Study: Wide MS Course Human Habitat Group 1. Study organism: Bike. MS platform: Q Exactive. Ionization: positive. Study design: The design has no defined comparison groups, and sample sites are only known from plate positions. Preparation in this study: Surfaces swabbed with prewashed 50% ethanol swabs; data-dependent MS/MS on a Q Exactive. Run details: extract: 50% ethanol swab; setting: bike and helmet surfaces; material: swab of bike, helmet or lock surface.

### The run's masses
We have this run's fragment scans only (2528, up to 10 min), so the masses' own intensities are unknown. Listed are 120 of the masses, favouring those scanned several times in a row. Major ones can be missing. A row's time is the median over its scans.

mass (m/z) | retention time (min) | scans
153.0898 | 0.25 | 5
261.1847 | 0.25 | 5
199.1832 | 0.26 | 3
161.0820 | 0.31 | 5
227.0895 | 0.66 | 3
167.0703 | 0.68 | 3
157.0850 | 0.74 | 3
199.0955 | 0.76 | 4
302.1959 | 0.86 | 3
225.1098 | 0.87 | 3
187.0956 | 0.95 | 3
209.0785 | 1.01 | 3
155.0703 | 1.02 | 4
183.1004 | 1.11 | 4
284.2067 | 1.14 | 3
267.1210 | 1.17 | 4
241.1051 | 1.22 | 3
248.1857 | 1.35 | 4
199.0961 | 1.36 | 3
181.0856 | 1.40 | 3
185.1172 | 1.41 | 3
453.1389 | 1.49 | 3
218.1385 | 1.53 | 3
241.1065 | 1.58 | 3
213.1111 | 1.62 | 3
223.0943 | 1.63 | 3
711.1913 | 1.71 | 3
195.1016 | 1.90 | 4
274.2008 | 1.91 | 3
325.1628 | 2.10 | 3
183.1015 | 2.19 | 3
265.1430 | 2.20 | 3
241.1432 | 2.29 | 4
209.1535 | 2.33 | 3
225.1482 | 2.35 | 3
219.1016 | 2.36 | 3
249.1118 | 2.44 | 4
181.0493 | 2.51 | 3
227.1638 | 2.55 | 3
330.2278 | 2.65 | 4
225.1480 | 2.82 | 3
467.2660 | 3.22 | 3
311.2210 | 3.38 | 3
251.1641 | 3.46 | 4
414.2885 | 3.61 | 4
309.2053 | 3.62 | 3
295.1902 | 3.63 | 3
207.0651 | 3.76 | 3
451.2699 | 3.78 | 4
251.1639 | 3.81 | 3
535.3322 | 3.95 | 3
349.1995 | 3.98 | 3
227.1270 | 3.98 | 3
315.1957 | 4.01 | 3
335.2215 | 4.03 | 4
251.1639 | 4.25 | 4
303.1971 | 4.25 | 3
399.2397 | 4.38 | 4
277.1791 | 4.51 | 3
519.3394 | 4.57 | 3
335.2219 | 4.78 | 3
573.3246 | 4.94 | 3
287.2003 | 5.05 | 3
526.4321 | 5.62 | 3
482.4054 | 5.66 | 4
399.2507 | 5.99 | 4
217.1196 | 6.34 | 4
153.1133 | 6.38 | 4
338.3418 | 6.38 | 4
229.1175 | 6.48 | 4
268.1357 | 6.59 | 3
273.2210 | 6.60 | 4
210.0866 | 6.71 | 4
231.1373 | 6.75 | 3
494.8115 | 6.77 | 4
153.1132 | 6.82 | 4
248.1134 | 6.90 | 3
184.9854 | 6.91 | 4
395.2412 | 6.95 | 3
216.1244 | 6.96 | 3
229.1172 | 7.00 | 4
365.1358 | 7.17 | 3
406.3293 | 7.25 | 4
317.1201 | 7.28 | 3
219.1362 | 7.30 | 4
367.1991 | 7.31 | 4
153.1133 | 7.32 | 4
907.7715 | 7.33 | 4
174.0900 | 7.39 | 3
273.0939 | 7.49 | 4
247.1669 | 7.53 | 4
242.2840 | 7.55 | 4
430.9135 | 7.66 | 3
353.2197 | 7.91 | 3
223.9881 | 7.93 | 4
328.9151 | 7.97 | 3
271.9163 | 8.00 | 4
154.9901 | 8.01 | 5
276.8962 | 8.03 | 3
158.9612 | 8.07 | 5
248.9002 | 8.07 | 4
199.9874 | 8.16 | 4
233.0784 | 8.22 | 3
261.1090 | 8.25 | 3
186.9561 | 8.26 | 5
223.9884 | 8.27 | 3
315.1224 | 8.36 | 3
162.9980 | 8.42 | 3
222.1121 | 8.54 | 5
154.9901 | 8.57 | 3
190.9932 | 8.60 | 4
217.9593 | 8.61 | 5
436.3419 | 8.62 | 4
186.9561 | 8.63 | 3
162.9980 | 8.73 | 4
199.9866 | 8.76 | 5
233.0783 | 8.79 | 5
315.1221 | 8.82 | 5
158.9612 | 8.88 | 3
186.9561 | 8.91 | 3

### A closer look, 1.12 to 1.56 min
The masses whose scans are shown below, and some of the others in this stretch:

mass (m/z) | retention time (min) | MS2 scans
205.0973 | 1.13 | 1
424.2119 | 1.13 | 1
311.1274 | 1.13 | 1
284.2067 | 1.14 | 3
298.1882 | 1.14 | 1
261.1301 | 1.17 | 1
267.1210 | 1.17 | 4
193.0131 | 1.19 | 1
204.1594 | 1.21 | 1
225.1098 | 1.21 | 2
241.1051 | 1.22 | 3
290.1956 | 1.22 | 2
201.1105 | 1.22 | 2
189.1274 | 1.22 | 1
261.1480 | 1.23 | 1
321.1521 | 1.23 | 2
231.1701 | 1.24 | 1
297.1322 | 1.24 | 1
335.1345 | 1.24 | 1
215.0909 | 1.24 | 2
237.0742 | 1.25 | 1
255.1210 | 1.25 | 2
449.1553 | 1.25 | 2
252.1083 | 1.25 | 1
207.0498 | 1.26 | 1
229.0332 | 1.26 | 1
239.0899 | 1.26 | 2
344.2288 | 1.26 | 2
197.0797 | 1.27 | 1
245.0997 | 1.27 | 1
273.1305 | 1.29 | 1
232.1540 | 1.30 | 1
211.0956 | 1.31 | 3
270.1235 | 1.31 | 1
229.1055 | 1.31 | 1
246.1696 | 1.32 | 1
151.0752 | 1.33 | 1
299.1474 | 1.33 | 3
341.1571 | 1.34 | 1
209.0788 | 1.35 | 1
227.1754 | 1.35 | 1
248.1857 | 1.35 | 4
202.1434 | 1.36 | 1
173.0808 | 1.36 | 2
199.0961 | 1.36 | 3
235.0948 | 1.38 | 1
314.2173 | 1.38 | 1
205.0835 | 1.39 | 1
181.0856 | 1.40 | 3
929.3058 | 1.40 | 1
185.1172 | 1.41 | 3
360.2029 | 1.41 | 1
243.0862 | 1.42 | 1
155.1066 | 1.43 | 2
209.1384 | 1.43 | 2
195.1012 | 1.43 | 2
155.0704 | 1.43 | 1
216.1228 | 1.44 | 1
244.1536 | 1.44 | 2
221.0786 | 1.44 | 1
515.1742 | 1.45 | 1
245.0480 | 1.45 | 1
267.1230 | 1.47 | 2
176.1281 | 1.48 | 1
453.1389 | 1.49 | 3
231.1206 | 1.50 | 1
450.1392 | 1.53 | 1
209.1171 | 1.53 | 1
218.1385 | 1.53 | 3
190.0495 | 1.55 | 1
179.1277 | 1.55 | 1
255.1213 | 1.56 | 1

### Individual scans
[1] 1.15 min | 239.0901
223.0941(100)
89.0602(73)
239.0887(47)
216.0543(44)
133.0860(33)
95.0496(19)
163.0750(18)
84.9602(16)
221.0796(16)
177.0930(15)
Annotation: Ion formula probably C12H15O5+. A better scan would help confirm this.

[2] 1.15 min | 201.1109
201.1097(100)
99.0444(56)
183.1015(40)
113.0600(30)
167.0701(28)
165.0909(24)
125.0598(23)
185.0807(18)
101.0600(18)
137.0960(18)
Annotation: Mass differences fit H2O to 183.1015, 2 H2O to 165.0909, CH2O2 + H2O to 137.0960. Low-mass fragments fit 137.0960 C9H13O+, 125.0598 C7H9O2+, 113.0600 C6H9O2+, 101.0600 C5H9O2+, 99.0444 C5H7O2+.

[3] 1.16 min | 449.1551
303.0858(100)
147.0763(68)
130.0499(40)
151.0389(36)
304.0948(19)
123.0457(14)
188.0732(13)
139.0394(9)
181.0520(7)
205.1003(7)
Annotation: Ion C21H25N2O9+, likely [M+H]+ of C21H24N2O9; structure open. Estimated probability 0.87.
Peak formulas, by exact mass: 304.0948 C16H16O6+•; 303.0858 C16H15O6+; 151.0389 C8H7O3+; 147.0763 C5H11N2O3+; 139.0394 C7H7O3+; 130.0499 C5H8NO3+
Structure candidates for C21H24N2O9 [M+H]+, most likely first: 0.15 NC(=O)CCC(NCc1c(O)cc(O)c2c1OC(c1ccc(O)c(O)c1)C(O)C2)C(=O)O (in silico); 0.85 not listed

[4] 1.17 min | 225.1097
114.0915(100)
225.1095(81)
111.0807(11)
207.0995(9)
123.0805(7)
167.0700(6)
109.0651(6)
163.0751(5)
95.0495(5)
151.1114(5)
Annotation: Ion formula probably C10H18NaO4+. Some main peaks are unassigned, so the spectrum may be mixed.

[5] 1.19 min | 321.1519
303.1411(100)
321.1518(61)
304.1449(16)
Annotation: Mass differences fit H2O to 303.1411. Candidate ion formulas, none certain: C18H25O3S+ 0.34.

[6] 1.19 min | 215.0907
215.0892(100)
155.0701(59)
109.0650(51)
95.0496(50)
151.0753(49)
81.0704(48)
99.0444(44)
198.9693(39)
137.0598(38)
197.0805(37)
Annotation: Mass differences fit H2O to 197.0805, C2H4O2 to 155.0701, CH2O2 + H2O to 151.0753. Low-mass fragments fit 155.0701 C8H11O3+, 137.0598 C8H9O2+, 109.0650 C7H9O+, 99.0444 C5H7O2+, 95.0496 C6H7O+, 81.0704 C6H9+. Candidate ion formulas, none certain: C4H16N4O4P+ 0.09.

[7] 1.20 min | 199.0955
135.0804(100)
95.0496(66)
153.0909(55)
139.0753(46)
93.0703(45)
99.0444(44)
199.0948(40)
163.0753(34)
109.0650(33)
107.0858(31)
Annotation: Ion C10H15O4+, likely [M+H]+ of C10H14O4; structure open. Estimated probability 0.84.
Peak formulas, by exact mass: 199.0948 C10H15O4+ (precursor); 163.0753 C10H11O2+ (2 H2O lost); 153.0909 C9H13O2+ (CH2O2 lost); 139.0753 C8H11O2+ (C2H4O2 lost); 109.0650 C7H9O+ (C3H6O3 lost); 107.0858 C8H11+ (C2H4O4 lost); 99.0444 C5H7O2+; 95.0496 C6H7O+; 93.0703 C7H9+

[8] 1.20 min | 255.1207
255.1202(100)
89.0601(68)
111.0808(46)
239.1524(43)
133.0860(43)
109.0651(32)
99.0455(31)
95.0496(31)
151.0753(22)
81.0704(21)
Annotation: Low-mass fragments fit 111.0808 C7H11O+, 89.0601 C4H9O2+, 81.0704 C6H9+. Often a marker: 89.0601 (polyethylene glycol unit); isomers are possible.

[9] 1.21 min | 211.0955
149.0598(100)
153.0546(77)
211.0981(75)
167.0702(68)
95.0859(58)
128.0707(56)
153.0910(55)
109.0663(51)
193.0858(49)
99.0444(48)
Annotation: Mass differences fit H2O to 193.0858. Low-mass fragments fit 153.0546 C8H9O3+, 99.0444 C5H7O2+, 95.0859 C7H11+.

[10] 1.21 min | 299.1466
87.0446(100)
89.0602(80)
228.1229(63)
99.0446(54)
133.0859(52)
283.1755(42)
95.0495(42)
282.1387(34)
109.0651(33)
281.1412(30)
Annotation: Low-mass fragments fit 109.0651 C7H9O+, 99.0446 C5H7O2+, 95.0495 C6H7O+, 89.0602 C4H9O2+, 87.0446 C4H7O2+. Often a marker: 89.0602 (polyethylene glycol unit); isomers are possible.

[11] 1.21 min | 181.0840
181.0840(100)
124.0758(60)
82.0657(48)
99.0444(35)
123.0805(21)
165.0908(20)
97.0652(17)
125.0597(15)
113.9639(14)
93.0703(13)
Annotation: Comes out with scan 7, and together they fit one molecule, C10H14O4, as [M+H]+ there and [M+H-H2O]+ here. Going by this scan only: Low-mass fragments fit 125.0597 C7H9O2+, 124.0758 C7H10NO+, 99.0444 C5H7O2+, 97.0652 C6H9O+.

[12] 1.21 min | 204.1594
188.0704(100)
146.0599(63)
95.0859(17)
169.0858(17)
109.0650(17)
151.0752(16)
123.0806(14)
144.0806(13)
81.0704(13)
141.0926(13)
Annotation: Ion formula probably C10H22NO3+. Some main peaks are unassigned, so the spectrum may be mixed.

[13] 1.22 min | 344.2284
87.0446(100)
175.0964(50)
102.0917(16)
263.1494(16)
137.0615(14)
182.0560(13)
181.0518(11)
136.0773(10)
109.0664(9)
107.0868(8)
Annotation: Ion formula probably C14H34NO8+. A better scan would help confirm this. Estimated probability 0.56.
Peak formulas, by exact mass: 263.1494 C12H23O6+; 175.0964 C8H15O4+; 87.0446 C4H7O2+
Structure candidates for C14H30O8 [M+NH4]+, most likely first: 0.46 heptaethylene glycol, OCCOCCOCCOCCOCCOCCOCCO; 0.54 not listed

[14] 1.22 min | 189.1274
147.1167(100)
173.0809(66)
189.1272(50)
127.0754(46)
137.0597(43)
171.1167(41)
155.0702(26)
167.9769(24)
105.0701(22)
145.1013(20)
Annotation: Ion formula probably C13H17O+. Estimated probability 0.78.
Peak formulas, by exact mass: 189.1272 C13H17O+ (precursor); 171.1167 C13H15+ (H2O lost); 147.1167 C11H15+ (C2H2O lost); 145.1013 C11H13+ (C2H4O lost); 105.0701 C8H9+ (C5H8O lost)

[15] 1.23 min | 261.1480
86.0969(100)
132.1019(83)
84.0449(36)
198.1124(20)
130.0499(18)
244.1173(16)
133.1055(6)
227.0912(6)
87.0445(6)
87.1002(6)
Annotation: Low-mass fragments fit 87.0445 C4H7O2+, 86.0969 C5H12N+, 84.0449 C4H6NO+. Often a marker: 86.0969 (leucine or isoleucine immonium), 84.0449 (glutamate or glutamine fragment); isomers are possible.

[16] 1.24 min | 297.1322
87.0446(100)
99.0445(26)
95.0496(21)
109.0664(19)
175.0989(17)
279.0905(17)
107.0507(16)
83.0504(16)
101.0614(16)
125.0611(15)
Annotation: Low-mass fragments fit 99.0445 C5H7O2+, 95.0496 C6H7O+, 87.0446 C4H7O2+. Candidate ion formulas, none certain: C15H21O6+ 0.19.

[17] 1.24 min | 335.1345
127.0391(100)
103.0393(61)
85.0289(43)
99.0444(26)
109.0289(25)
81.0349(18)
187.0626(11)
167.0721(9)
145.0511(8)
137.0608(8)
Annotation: Ion C14H23O9+, likely [M+H]+ of C14H22O9; structure open. Estimated probability 0.73.
Peak formulas, by exact mass: 137.0608 C8H9O2+; 127.0391 C6H7O3+; 109.0289 C6H5O2+; 103.0393 C4H7O3+; 99.0444 C5H7O2+; 85.0289 C4H5O2+

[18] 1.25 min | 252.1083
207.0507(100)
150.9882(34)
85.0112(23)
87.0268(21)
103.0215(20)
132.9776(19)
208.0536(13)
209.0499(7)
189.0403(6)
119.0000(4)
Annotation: Mass differences fit C2H7N to 207.0507. Candidate ion formulas, none certain: C10H22NO2S2+ 0.20.

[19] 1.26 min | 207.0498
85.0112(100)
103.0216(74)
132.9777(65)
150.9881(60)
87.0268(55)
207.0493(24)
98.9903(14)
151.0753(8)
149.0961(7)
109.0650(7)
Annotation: Mass differences fit C4H8 to 150.9881.

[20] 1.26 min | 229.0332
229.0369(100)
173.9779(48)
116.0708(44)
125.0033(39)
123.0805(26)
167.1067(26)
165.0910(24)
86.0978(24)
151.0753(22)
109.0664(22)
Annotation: No confident match or formula.

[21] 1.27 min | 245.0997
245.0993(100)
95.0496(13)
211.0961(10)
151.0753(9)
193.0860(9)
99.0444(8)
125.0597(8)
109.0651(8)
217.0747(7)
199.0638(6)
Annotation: Low-mass fragments fit 109.0651 C7H9O+, 95.0496 C6H7O+.

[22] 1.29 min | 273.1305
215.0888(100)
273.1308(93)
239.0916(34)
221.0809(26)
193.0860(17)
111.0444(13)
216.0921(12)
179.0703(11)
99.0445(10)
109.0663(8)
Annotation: No confident match or formula.

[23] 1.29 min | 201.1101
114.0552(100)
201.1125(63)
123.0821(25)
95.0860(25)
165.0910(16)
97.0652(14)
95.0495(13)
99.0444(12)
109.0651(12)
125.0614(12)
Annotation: Ion formula C10H17O4+; adduct and structure open. Estimated probability 0.91.
Peak formulas, by exact mass: 201.1125 C10H17O4+ (precursor); 165.0910 C10H13O2+ (2 H2O lost); 109.0651 C7H9O+ (C3H8O3 lost); 99.0444 C5H7O2+; 97.0652 C6H9O+; 95.0860 C7H11+; 95.0495 C6H7O+

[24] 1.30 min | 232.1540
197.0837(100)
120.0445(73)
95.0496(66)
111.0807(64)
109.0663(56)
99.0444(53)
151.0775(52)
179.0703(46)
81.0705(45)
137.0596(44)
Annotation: Ion formula C11H22NO4+; adduct and structure open.

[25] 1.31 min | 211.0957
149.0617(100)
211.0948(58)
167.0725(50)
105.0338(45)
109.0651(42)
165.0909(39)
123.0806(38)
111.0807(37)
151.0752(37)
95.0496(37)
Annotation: Mass differences fit CH2O2 to 165.0909, C2H4O2 to 151.0752. Low-mass fragments fit 111.0807 C7H11O+, 109.0651 C7H9O+, 95.0496 C6H7O+.

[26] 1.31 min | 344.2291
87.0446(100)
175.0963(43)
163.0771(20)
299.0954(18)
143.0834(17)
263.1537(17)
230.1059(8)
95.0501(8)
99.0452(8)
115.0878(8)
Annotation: [M+NH4]+ of C14H30O8; best candidate, uncertain: heptaethylene glycol, OCCOCCOCCOCCOCCOCCOCCO. A better scan would help confirm this. Estimated probability 0.67.
Peak formulas, by exact mass: 175.0963 C8H15O4+; 95.0501 C6H7O+; 87.0446 C4H7O2+
Structure candidates for C14H30O8 [M+NH4]+, most likely first: 0.67 heptaethylene glycol, OCCOCCOCCOCCOCCOCCOCCO; 0.33 not listed

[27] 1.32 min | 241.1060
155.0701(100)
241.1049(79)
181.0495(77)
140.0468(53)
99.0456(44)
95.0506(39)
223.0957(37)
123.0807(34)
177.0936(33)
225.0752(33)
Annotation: Mass differences fit H2O to 223.0957. Candidate ion formulas, none certain: C12H17O5+ 0.76. If right, neutral C12H16O5, [M+H]+. If C12H17O5+: peaks explained: 225.0752 C11H13O5+, 223.0957 C12H15O4+, 181.0495 C9H9O4+, 155.0701 C8H11O3+.

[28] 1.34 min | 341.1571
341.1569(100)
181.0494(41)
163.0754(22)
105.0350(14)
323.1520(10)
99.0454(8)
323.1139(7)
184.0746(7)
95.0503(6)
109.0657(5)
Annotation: Ion formula probably C15H26NaO7+. The call may need more than this one scan. Estimated probability 0.59.
Peak formulas, by exact mass: 341.1569 C15H26NaO7+ (precursor); 181.0494 C9H9O4+; 163.0754 C10H11O2+; 109.0657 C7H9O+

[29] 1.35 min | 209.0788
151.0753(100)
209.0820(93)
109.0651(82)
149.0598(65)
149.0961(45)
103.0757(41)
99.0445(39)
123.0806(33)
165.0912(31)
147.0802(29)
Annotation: Low-mass fragments fit 109.0651 C7H9O+, 103.0757 C5H11O2+, 99.0445 C5H7O2+. Candidate ion formulas, none certain: C9H14NaO4+ 0.08.

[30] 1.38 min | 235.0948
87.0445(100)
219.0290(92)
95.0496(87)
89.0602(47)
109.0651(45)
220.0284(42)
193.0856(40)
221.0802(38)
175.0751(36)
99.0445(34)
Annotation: Ion formula probably C11H16NaO4+. This ion alone may not settle the call.

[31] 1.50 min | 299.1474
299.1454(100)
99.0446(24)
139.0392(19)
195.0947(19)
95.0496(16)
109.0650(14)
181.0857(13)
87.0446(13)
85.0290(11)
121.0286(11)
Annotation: Low-mass fragments fit 139.0392 C7H7O3+, 109.0650 C7H9O+, 99.0446 C5H7O2+, 95.0496 C6H7O+, 87.0446 C4H7O2+, 85.0290 C4H5O2+.

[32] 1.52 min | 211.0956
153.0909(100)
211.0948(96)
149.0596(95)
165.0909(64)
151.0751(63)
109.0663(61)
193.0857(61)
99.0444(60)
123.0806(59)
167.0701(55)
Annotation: Mass differences fit H2O to 193.0857, CH2O2 to 165.0909, C2H4O2 to 151.0751. Candidate ion formulas, none certain: C11H15O4+ 0.85. If right, neutral C11H14O4, [M+H]+. If C11H15O4+: fragment formulas: 193.0857 C11H13O3+, 167.0701 C9H11O3+, 165.0909 C10H13O2+, 153.0909 C9H13O2+, 151.0751 C9H11O2+, 149.0596 C9H9O2+, 99.0444 C5H7O2+. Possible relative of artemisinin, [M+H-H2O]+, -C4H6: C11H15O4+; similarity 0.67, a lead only.

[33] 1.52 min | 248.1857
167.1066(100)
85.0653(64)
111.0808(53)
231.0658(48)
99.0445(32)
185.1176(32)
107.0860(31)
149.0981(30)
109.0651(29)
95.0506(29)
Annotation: Ion formula probably C12H26NO4+. Estimated probability 0.57.
Peak formulas, by exact mass: 185.1176 C10H17O3+; 167.1066 C10H15O2+; 111.0808 C7H11O+; 109.0651 C7H9O+; 107.0860 C8H11+; 99.0445 C5H7O2+; 85.0653 C5H9O+

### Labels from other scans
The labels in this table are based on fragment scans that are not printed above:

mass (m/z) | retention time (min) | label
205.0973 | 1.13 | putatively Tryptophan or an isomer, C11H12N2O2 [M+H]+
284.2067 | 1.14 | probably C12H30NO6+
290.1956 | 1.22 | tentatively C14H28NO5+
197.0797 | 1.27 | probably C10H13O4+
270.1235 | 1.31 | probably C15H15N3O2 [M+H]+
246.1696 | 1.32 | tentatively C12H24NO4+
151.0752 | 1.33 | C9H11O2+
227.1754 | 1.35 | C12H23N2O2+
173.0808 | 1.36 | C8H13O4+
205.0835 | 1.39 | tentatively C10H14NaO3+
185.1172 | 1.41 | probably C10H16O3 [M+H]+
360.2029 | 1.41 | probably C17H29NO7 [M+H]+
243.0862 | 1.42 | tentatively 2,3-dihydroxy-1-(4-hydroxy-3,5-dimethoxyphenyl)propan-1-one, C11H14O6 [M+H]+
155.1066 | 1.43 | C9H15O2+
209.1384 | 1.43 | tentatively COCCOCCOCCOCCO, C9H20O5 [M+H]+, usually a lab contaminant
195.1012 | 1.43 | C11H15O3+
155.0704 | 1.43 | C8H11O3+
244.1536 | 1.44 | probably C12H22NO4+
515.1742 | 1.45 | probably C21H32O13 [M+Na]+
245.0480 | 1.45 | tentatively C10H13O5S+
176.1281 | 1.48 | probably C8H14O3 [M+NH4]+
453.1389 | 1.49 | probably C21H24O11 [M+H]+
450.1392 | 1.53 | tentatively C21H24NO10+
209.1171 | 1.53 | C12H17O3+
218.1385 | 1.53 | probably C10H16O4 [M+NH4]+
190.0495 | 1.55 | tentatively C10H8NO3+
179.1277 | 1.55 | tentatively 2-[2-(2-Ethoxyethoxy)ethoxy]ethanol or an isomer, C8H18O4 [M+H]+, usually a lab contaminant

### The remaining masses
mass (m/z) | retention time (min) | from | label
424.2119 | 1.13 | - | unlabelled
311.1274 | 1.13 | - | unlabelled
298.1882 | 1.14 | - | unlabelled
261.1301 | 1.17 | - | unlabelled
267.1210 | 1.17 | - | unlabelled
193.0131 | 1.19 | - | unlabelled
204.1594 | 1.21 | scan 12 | tentatively C10H22NO3+ (the spectrum may be mixed)
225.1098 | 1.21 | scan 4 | tentatively C10H18NaO4+ (the spectrum may be mixed)
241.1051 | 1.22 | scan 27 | unlabelled
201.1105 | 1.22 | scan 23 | C10H17O4+
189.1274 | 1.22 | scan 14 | tentatively C13H17O+
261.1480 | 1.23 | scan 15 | unlabelled
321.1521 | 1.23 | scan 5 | unlabelled
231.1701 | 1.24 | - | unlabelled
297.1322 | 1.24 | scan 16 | unlabelled
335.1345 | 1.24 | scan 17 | probably C14H22O9 [M+H]+
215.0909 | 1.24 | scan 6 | unlabelled
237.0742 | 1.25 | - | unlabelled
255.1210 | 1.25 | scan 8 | unlabelled
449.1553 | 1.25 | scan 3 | probably C21H24N2O9 [M+H]+
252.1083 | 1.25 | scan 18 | unlabelled
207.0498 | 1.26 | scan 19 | unlabelled
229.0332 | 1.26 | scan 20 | unlabelled
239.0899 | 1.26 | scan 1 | tentatively C12H15O5+
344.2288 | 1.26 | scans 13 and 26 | tentatively heptaethylene glycol, C14H30O8 [M+NH4]+, usually a lab contaminant
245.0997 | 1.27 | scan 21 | unlabelled
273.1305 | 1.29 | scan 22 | unlabelled
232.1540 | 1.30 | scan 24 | probably C11H22NO4+
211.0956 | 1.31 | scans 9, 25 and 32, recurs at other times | unlabelled (perhaps background, or a peak's tail)
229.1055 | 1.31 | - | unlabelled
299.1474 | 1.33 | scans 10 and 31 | unlabelled
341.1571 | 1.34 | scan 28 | tentatively C15H26NaO7+
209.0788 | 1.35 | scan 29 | unlabelled
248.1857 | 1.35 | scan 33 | tentatively C12H26NO4+
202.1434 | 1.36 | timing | probably [M+NH4]+ of the molecule that gives 185.1172 (C10H16O3)
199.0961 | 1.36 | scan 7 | probably C10H14O4 [M+H]+
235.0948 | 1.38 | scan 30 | tentatively C11H16NaO4+
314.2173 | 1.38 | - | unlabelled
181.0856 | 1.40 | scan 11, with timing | probably [M+H-H2O]+ of the molecule that gives 199.0961 (C10H14O4)
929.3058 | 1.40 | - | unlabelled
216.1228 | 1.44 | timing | probably [M+NH4]+ of the molecule that gives 199.0961 (C10H14O4)
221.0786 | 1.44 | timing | probably [M+Na]+ of the molecule that gives 199.0961 (C10H14O4)
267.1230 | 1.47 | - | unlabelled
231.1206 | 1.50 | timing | probably [M+Na]+ of the molecule that gives 209.1384 (tentatively COCCOCCOCCOCCO), usually a lab contaminant
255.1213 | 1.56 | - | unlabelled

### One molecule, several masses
- At 1.36 min, 4 masses probably come from one molecule, C10H14O4: 199.0961 [M+H]+, 221.0786 [M+Na]+, 216.1228 [M+NH4]+ and 181.0856 [M+H-H2O]+.
- At 1.41 min, 2 masses probably come from one molecule, C10H16O3: 185.1172 [M+H]+ and 202.1434 [M+NH4]+.
- At 1.43 min, 2 masses probably come from one molecule, tentatively COCCOCCOCCOCCO (C9H20O5), usually a lab contaminant: 209.1384 [M+H]+ and 231.1206 [M+Na]+.